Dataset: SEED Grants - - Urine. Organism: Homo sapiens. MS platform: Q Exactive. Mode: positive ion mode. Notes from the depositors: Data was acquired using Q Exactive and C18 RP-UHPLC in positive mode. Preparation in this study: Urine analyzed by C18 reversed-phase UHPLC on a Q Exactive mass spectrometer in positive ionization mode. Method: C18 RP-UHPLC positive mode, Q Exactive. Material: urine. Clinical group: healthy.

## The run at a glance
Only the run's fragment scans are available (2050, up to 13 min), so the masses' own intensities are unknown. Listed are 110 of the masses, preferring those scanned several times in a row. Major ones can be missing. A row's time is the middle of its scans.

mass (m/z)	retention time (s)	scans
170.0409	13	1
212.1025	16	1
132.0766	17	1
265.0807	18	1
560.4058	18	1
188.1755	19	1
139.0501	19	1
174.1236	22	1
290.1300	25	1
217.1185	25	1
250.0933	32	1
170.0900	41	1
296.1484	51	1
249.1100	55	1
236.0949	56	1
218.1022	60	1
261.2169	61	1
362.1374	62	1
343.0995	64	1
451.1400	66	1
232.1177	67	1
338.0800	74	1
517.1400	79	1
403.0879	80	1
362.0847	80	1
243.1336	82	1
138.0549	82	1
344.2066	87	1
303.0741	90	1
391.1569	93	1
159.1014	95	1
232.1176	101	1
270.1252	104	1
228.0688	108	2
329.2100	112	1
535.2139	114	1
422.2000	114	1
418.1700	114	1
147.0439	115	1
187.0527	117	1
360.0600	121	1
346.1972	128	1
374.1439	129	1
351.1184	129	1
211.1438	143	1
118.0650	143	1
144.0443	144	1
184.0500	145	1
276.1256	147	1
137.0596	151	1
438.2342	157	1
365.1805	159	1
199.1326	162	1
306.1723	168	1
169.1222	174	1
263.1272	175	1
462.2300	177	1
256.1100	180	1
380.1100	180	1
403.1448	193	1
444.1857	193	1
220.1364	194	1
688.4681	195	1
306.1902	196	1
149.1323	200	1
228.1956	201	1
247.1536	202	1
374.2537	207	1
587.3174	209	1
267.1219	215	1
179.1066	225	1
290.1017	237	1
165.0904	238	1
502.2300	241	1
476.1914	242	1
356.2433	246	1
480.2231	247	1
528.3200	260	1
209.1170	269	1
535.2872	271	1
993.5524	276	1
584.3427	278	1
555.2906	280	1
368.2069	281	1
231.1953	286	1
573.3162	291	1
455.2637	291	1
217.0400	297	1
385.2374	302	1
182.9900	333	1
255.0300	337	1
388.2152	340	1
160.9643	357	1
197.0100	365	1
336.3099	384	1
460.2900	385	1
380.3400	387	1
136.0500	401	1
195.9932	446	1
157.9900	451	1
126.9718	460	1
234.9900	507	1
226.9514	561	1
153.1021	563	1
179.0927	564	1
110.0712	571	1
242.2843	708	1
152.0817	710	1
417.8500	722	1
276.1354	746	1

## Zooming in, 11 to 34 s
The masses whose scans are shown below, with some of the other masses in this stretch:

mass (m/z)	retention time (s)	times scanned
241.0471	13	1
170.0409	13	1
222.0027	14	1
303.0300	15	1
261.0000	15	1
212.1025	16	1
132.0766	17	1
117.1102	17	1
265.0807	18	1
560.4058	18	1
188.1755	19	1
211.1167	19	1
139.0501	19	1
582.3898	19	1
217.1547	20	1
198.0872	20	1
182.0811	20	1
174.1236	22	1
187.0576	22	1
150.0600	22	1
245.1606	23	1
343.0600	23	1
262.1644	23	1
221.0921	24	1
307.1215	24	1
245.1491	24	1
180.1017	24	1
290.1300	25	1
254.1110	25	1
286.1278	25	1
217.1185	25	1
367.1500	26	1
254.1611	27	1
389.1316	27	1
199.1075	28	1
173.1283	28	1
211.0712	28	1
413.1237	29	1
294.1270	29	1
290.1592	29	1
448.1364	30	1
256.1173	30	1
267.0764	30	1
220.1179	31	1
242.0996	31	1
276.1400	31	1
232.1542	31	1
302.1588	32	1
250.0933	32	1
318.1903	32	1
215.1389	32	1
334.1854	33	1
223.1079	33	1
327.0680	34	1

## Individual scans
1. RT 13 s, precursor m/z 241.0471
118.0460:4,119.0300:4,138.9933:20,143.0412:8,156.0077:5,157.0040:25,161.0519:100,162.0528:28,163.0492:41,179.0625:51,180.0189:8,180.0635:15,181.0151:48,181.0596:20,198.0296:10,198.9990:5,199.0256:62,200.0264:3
Best ion formula, uncertain: C12H10NaO4+. Another ion of the same compound would help confirm this. Much of the strong signal is not assigned to this ion.

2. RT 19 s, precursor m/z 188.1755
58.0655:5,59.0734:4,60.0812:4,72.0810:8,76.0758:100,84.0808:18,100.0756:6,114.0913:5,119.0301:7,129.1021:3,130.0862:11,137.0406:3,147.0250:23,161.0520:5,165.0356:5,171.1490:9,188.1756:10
The ion is C9H22N3O+. (p = 1.00).
Peak formulas, by exact mass: 188.1756 C9H22N3O+ (precursor); 171.1490 C9H19N2O+ loss of NH3; 114.0913 C6H12NO+ loss of C3H10N2; 100.0756 C5H10NO+ loss of C4H12N2; 84.0808 C5H10N+ loss of C4H12N2O; 76.0758 C3H10NO+ loss of C6H12N2; 72.0810 C4H10N+ loss of C5H12N2O; 60.0812 C3H10N+ loss of C6H12N2O; 58.0655 C3H8N+ loss of C6H14N2O
Structure candidates for C9H21N3O [M+H]+, most likely first: N1-Acetylspermidine, CC(=O)NCCCNCCCCN (27%); N8-Acetylspermidine, CC(=O)NCCCCNCCCN (4%); other (69%)

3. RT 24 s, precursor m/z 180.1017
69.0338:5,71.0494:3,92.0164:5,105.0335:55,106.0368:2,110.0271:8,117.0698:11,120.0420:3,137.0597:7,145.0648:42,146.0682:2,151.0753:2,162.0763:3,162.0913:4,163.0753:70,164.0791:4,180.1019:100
[M+H]+ of C10H13NO2. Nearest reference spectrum Salsolinol, CC1NCCc2cc(O)c(O)cc21; the fit is partial, so an isomer is as likely.
Peak formulas, by exact mass: 180.1019 C10H14NO2+ (precursor); 163.0753 C10H11O2+ loss of NH3; 151.0753 C9H11O2+ loss of CH3N; 145.0648 C10H9O+ loss of H2O + NH3; 137.0597 C8H9O2+ loss of C2H5N; 117.0698 C9H9+ loss of CH5NO2

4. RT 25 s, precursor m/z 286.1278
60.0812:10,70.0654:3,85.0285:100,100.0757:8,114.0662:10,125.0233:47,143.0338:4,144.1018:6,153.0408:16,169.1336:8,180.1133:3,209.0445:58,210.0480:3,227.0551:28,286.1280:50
Level 3: related to CAR 6:1;O2, with -H4 (-4.0313 Da). That gives C13H19NO6 ([M+H]+). The scaffold is a hypothesis.
Peak formulas, by exact mass: 286.1280 C13H20NO6+ (precursor); 227.0551 C10H11O6+ loss of C3H9N; 209.0445 C10H9O5+; 144.1018 C7H14NO2+ loss of C6H6O4; 125.0233 C6H5O3+ loss of C7H15NO3; 85.0285 C4H5O2+; 60.0812 C3H10N+

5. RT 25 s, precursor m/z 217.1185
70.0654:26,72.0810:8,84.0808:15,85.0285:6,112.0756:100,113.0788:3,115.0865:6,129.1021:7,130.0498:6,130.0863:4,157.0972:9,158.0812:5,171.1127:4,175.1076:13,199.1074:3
Level 2: 2,5-Bis(acetylamino)pentanoic acid | C9H16N2O4 | [M+H]+ | CC(=O)NCCCC(NC(C)=O)C(=O)O.
Peak formulas, by exact mass: 199.1074 C9H15N2O3+ loss of H2O; 175.1076 C7H15N2O3+ loss of C2H2O; 171.1127 C8H15N2O2+ loss of CH2O2; 158.0812 C7H12NO3+ loss of C2H5NO; 157.0972 C7H13N2O2+ loss of C2H4O2; 130.0863 C6H12NO2+ loss of C3H5NO2; 129.1021 C6H13N2O+ loss of C3H4O3; 115.0865 C5H11N2O+ loss of C4H6O3; 112.0756 C6H10NO+ loss of C3H7NO3; 85.0285 C4H5O2+ loss of C5H12N2O2; 84.0808 C5H10N+ loss of C4H7NO4; 72.0810 C4H10N+ loss of C5H7NO4; 70.0654 C4H8N+ loss of C5H9NO4

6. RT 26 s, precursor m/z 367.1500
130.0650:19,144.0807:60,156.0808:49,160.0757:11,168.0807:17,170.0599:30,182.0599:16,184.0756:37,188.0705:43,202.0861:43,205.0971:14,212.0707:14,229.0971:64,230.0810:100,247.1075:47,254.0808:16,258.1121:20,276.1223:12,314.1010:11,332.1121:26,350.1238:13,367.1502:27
Formula C17H22N2O7 ([M+H]+), rings plus double bonds: 8. No structure assigned.
Peak formulas, by exact mass: 367.1502 C17H23N2O7+ (precursor); 350.1238 C17H20NO7+ loss of NH3; 332.1121 C17H18NO6+ loss of H2O + NH3; 314.1010 C17H16NO5+ loss of 2 H2O + NH3; 276.1223 C15H18NO4+ loss of C2H5NO3; 258.1121 C15H16NO3+ loss of C2H7NO4; 254.0808 C15H12NO3+; 247.1075 C13H15N2O3+ loss of C4H8O4; 230.0810 C13H12NO3+ loss of C4H11NO4; 229.0971 C13H13N2O2+ loss of C4H10O5; 205.0971 C11H13N2O2+ loss of C6H10O5; 202.0861 C12H12NO2+ loss of C5H11NO5; 188.0705 C11H10NO2+ loss of C6H13NO5; 184.0756 C12H10NO+ loss of C5H13NO6; 182.0599 C12H8NO+; 170.0599 C11H8NO+ loss of C6H15NO6; 168.0807 C12H10N+ loss of C5H13NO7; 160.0757 C10H10NO+; 156.0808 C11H10N+; 144.0807 C10H10N+; 130.0650 C9H8N+

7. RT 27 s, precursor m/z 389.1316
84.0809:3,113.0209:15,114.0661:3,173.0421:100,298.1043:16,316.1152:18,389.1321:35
Comes out with scan 6, and the two masses fit one molecule, C17H22N2O7, as [M+H]+ there and [M+Na]+ here. That would make the ion C17H22N2NaO7+.
Peak formulas, by exact mass: 389.1321 C17H22N2NaO7+ (precursor); 316.1152 C15H19NNaO5+ loss of C2H3NO2; 298.1043 C15H17NNaO4+ loss of C2H5NO3; 173.0421 C5H10NaO5+; 113.0209 C3H6NaO3+
Structure candidates for C17H22N2O7 [M+Na]+, most likely first: O=C(O)C1Cc2c([nH]c3ccccc23)C(C(O)C(O)C(O)C(O)CO)N1 (49%); Tryptophan 2-C-mannoside, NC(Cc1c(C2OC(CO)C(O)C(O)C2O)[nH]c2ccccc12)C(=O)O (15%); CCC(O)C(O)(O)C(O)(O)C1NC(C(=O)O)Cc2c1[nH]c1ccccc21 (4%); other (32%)

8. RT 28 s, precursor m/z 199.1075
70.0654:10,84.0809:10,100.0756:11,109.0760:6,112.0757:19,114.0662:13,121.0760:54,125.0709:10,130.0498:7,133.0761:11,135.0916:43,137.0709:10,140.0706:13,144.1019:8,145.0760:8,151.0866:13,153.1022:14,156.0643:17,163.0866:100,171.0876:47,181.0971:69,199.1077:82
Ion C9H15N2O3+, likely [M+H]+ of C9H14N2O3; structure open. (p = 0.97).
Peak formulas, by exact mass: 199.1077 C9H15N2O3+ (precursor); 181.0971 C9H13N2O2+ loss of H2O; 163.0866 C9H11N2O+ loss of 2 H2O; 153.1022 C8H13N2O+ loss of CH2O2; 151.0866 C8H11N2O+ loss of CH4O2; 145.0760 C9H9N2+ loss of 3 H2O; 144.1019 C7H14NO2+ loss of C2HNO; 140.0706 C7H10NO2+ loss of C2H5NO; 137.0709 C7H9N2O+ loss of C2H6O2; 135.0916 C8H11N2+ loss of CH2O2 + H2O; 133.0761 C8H9N2+; 130.0498 C5H8NO3+ loss of C4H7N; 125.0709 C6H9N2O+ loss of C3H6O2; 121.0760 C7H9N2+ loss of C2H6O3; 112.0757 C6H10NO+ loss of C3H5NO2; 109.0760 C6H9N2+ loss of C3H6O3; 100.0756 C5H10NO+ loss of C4H5NO2; 84.0809 C5H10N+ loss of C4H5NO3; 70.0654 C4H8N+ loss of C5H7NO3
Structure candidates for C9H14N2O3 [M+H]+, most likely first: 2-Methyl-3-(2',3',4'-trihydroxybutyl)pyrazine, Cc1nccnc1CC(O)C(O)CO (26%); 4-(6-methylpyrazin-2-yl)butane-1,2,3-triol, Cc1cncc(CC(O)C(O)CO)n1 (13%); other (61%)

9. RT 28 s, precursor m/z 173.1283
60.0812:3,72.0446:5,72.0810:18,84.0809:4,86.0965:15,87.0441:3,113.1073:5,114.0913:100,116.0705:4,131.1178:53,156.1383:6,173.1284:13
[M+H]+ of N-(4-acetamidobutyl)acetamide (C8H16N2O2); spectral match. CC(=O)NCCCCNC(C)=O.
Peak formulas, by exact mass: 173.1284 C8H17N2O2+ (precursor); 131.1178 C6H15N2O+ loss of C2H2O; 116.0705 C5H10NO2+ loss of C3H7N; 114.0913 C6H12NO+ (*CCCCNC(C)=O); 113.1073 C6H13N2+ loss of C2H4O2; 87.0441 C4H7O2+ loss of C4H10N2; 86.0965 C5H12N+ loss of C3H5NO2; 84.0809 C5H10N+ loss of C3H7NO2; 72.0810 C4H10N+ loss of C4H7NO2; 72.0446 C3H6NO+ loss of C5H11NO; 60.0812 C3H10N+ loss of C5H7NO2

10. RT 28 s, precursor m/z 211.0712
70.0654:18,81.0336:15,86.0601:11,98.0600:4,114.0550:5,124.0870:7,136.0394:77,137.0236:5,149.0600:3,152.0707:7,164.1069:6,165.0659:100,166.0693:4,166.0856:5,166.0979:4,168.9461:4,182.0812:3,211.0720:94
Ion C9H11N2O4+, likely [M+H]+ of C9H10N2O4; structure open. (p = 0.97). Likely class: Carboxylic acids and derivatives.
Peak formulas, by exact mass: 211.0720 C9H11N2O4+ (precursor); 165.0659 C8H9N2O2+ loss of CH2O2; 152.0707 C8H10NO2+ loss of CHNO2; 137.0236 C7H5O3+ loss of C2H6N2O; 136.0394 C7H6NO2+ loss of C2H5NO2; 114.0550 C5H8NO2+ loss of C4H3NO2; 86.0601 C4H8NO+ loss of C5H3NO3; 81.0336 C5H5O+ loss of C4H6N2O3; 70.0654 C4H8N+ loss of C5H3NO4

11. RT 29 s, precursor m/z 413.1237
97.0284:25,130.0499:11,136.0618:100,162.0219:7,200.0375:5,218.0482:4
Ion C15H21N6O6S+, likely [M+H]+ of C15H20N6O6S; structure open. (p = 0.99). Likely class: 5'-deoxyribonucleosides.
Peak formulas, by exact mass: 200.0375 C8H10NO3S+; 162.0219 C5H8NO3S+; 136.0618 C5H6N5+; 130.0499 C5H8NO3+; 97.0284 C5H5O2+
Structure candidates for C15H20N6O6S [M+H]+, most likely first: CC(=O)NC(CSCC1OC(n2cnc3c(N)ncnc32)C(O)C1O)C(=O)O (in silico) (22%); other (78%)

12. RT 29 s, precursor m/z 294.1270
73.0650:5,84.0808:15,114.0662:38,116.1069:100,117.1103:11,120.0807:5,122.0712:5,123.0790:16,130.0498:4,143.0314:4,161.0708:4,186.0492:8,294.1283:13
Low-mass fragments fit 120.0807 C8H10N+, 116.1069 C6H14NO+, 114.0662 C4H8N3O+, 84.0808 C5H10N+, 73.0650 C4H9O+. Possible markers: 84.0808 (lysine or pipecolate immonium). Formula candidates: C14H20N3O2S+ 0.42.

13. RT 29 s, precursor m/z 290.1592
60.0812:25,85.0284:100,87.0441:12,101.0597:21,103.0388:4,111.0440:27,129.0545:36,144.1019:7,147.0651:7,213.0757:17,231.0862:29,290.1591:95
CAR 6:1;O2, C13H23NO6, [M+H]+ (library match). Only the carbons, unsaturation and extra oxygens of the chain are known.
Peak formulas, by exact mass: 290.1591 C13H24NO6+ (precursor); 231.0862 C10H15O6+ loss of C3H9N; 213.0757 C10H13O5+; 144.1019 C7H14NO2+ loss of C6H10O4; 129.0545 C6H9O3+ loss of C7H15NO3; 111.0440 C6H7O2+ loss of C7H17NO4; 103.0388 C4H7O3+ loss of C9H17NO3; 101.0597 C5H9O2+ loss of C8H15NO4; 85.0284 C4H5O2+; 60.0812 C3H10N+

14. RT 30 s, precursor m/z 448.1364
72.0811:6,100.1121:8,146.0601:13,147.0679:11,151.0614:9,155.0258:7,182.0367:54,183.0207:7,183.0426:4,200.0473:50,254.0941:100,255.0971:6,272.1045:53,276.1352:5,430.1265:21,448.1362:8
Losses from the precursor: H2O to 430.1265, C6H8O6 to 272.1045. Low-mass fragments fit 151.0614 C6H7N4O+, 100.1121 C6H14N+, 72.0811 C4H10N+.

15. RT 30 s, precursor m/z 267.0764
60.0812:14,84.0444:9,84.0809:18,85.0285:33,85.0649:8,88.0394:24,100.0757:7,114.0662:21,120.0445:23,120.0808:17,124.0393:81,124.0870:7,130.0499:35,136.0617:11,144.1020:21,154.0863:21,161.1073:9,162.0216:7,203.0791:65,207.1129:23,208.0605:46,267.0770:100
Low-mass fragments fit 136.0617 C5H6N5+, 130.0499 C5H8NO3+, 114.0662 C4H8N3O+, 100.0757 C5H10NO+, 88.0394 C3H6NO2+, 85.0649 C5H9O+, 85.0285 C4H5O2+, 84.0809 C5H10N+, 84.0444 C4H6NO+, 60.0812 C3H10N+. Possible markers: 85.0285 (the acylcarnitine marker), 84.0809 (lysine or pipecolate immonium).

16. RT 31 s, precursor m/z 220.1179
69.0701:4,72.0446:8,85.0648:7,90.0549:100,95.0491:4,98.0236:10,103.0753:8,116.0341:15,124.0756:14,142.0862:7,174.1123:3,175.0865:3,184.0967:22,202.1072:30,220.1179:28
[M+H]+, C9H17NO5, CC(C)(CO)C(O)C(=O)NCCC(=O)O, pantothenic acid [level 2].
Peak formulas, by exact mass: 220.1179 C9H18NO5+ (precursor); 202.1072 C9H16NO4+ loss of H2O; 184.0967 C9H14NO3+ loss of 2 H2O; 174.1123 C8H16NO3+ loss of CH2O2; 142.0862 C7H12NO2+ loss of C2H6O3; 124.0756 C7H10NO+; 116.0341 C4H6NO3+ (*C(=O)NCCC(=O)O); 103.0753 C5H11O2+ (*C(O)C(C)(C)CO); 98.0236 C4H4NO2+; 95.0491 C6H7O+; 90.0549 C3H8NO2+ loss of C6H10O3; 85.0648 C5H9O+ loss of C4H9NO4; 72.0446 C3H6NO+ loss of C6H12O4; 69.0701 C5H9+ loss of C4H9NO5

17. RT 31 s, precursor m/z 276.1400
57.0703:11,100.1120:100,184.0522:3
Low-mass fragments fit 100.1120 C6H14N+, 57.0703 C4H9+. Formula candidates: C16H22NOS+ 0.12.

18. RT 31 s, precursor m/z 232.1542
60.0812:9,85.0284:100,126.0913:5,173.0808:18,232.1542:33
acylcarnitine; CAR 4:0; C11H21NO4; [M+H]+. Branching and the place of the chain on the backbone are not determined.
Peak formulas, by exact mass: 232.1542 C11H22NO4+ (precursor); 173.0808 C8H13O4+ loss of C3H9N; 126.0913 C7H12NO+ loss of C4H10O3; 85.0284 C4H5O2+ loss of C7H17NO2; 60.0812 C3H10N+ loss of C8H12O4

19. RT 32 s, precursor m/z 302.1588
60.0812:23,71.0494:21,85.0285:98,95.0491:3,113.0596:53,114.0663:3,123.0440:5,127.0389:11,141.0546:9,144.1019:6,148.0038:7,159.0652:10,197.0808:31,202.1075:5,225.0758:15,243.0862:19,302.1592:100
Fragments are those of a acylcarnitine. Mass fits CAR 7:2;O2, C14H23NO6, as [M+H]+.
Peak formulas, by exact mass: 302.1592 C14H24NO6+ (precursor); 243.0862 C11H15O6+ loss of C3H9N; 225.0758 C11H13O5+; 202.1075 C9H16NO4+ loss of C5H8O2; 197.0808 C10H13O4+ loss of C4H11NO2; 159.0652 C7H11O4+ loss of C7H13NO2; 144.1019 C7H14NO2+ loss of C7H10O4; 141.0546 C7H9O3+ loss of C7H15NO3; 127.0389 C6H7O3+ loss of C8H17NO3; 123.0440 C7H7O2+ loss of C7H17NO4; 113.0596 C6H9O2+ loss of C8H15NO4; 85.0285 C4H5O2+; 71.0494 C4H7O+; 60.0812 C3H10N+

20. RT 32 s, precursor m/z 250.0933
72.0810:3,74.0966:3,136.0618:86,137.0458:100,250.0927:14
Ion C10H12N5O3+, likely [M+H]+ of C10H11N5O3; structure open. (p = 0.87).
Peak formulas, by exact mass: 250.0927 C10H12N5O3+ (precursor); 137.0458 C5H5N4O+ loss of C5H7NO2; 136.0618 C5H6N5+ loss of C5H6O3
Structure candidates for C10H11N5O3 [M+H]+, most likely first: Nc1ncnc2c1ncn2C1OC(CO)C2OC21 (11%); Nc1ncnc2c1ncn2C1C=C(O)C(CO)O1 (in silico) (7%); Nc1ncnc2c1ncn2C1OC(CO)=CC1O (6%); 2-(6-aminopurin-9-yl)-5-methylideneoxolane-3,4-diol, C=C1OC(n2cnc3c(N)ncnc32)C(O)C1O (3%); other (73%)

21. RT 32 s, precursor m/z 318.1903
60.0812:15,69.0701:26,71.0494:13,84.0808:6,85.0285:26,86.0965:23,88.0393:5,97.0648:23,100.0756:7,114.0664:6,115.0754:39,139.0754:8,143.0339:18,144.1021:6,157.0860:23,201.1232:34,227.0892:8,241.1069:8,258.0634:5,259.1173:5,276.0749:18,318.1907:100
Level 3: CAR 8:1;O2 | C15H27NO6 | [M+H]+. Only the carbons, unsaturation and extra oxygens of the chain are known.
Peak formulas, by exact mass: 318.1907 C15H28NO6+ (precursor); 259.1173 C12H19O6+ loss of C3H9N; 241.1069 C12H17O5+; 157.0860 C8H13O3+ loss of C7H15NO3; 144.1021 C7H14NO2+ loss of C8H14O4; 143.0339 C6H7O4+ loss of C9H21NO2; 139.0754 C8H11O2+ loss of C7H17NO4; 115.0754 C6H11O2+; 100.0756 C5H10NO+; 97.0648 C6H9O+; 88.0393 C3H6NO2+; 86.0965 C5H12N+; 85.0285 C4H5O2+; 84.0808 C5H10N+; 71.0494 C4H7O+; 69.0701 C5H9+; 60.0812 C3H10N+

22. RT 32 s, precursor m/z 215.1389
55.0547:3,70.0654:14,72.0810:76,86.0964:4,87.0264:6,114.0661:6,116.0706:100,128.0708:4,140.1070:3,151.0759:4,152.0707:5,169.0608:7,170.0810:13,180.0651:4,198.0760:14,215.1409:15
Tentative: Valylproline (C10H18N2O3, [M+H]+), CC(C)C(N)C(=O)N1CCCC1C(=O)O, or a close isomer.
Peak formulas, by exact mass: 215.1409 C10H19N2O3+ (precursor); 170.0810 C8H12NO3+ loss of C2H7N; 116.0706 C5H10NO2+ loss of C5H9NO; 86.0964 C5H12N+ loss of C5H7NO3; 72.0810 C4H10N+ loss of C6H9NO3; 70.0654 C4H8N+ loss of C6H11NO3; 55.0547 C4H7+ loss of C6H12N2O3

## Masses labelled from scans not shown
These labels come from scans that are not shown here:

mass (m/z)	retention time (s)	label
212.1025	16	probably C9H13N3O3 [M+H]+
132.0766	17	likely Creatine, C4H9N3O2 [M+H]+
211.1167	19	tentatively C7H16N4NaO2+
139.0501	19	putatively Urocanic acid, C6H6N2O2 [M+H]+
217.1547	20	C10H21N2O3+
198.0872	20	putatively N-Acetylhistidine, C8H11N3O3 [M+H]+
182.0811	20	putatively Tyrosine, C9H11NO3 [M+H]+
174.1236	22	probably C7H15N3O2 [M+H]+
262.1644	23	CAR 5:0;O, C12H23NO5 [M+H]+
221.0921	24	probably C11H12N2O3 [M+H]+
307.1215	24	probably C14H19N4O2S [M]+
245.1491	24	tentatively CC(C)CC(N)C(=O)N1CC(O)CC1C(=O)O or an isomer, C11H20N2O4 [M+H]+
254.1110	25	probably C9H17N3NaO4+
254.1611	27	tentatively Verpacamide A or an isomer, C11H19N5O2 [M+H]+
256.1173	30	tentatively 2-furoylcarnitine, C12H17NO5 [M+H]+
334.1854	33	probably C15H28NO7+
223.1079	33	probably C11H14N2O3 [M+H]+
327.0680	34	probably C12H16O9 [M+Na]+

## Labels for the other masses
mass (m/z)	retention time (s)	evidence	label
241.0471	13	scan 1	tentatively C12H10NaO4+ (the spectrum may be mixed)
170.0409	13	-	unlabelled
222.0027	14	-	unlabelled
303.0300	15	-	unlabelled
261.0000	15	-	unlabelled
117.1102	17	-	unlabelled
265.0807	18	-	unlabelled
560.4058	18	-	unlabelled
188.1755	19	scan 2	C9H22N3O+
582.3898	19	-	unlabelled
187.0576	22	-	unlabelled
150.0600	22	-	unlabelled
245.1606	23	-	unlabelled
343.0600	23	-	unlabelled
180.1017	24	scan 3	tentatively Salsolinol or an isomer, C10H13NO2 [M+H]+
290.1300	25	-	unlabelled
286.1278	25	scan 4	probably C13H19NO6 [M+H]+
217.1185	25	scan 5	putatively 2,5-Bis(acetylamino)pentanoic acid, C9H16N2O4 [M+H]+
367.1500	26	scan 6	probably C17H22N2O7 [M+H]+
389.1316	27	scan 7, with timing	probably [M+Na]+ of the molecule that gives 367.1500 (C17H22N2O7)
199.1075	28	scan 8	probably C9H14N2O3 [M+H]+
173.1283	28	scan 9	putatively N-(4-acetamidobutyl)acetamide, C8H16N2O2 [M+H]+
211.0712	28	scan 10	probably C9H10N2O4 [M+H]+
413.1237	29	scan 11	probably C15H20N6O6S [M+H]+
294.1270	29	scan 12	unlabelled
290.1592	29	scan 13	putatively CAR 6:1;O2, C13H23NO6 [M+H]+
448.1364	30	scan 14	unlabelled
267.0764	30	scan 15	unlabelled
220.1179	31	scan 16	putatively pantothenic acid, C9H17NO5 [M+H]+
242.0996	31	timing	probably [M+Na]+ of the molecule that gives 220.1179 (putatively pantothenic acid)
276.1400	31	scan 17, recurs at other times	unlabelled (perhaps background, or a peak's tail)
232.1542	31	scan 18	CAR 4:0, C11H21NO4 [M+H]+
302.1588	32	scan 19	CAR 7:2;O2, C14H23NO6 [M+H]+
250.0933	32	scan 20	probably C10H11N5O3 [M+H]+
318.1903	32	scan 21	CAR 8:1;O2, C15H27NO6 [M+H]+
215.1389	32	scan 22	tentatively Valylproline or an isomer, C10H18N2O3 [M+H]+

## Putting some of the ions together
- At 26 s, 2 masses probably come from one molecule, C17H22N2O7: 367.1500 [M+H]+ and 389.1316 [M+Na]+.
- At 31 s, 2 masses probably come from one molecule, putatively pantothenic acid (C9H17NO5): 220.1179 [M+H]+ and 242.0996 [M+Na]+.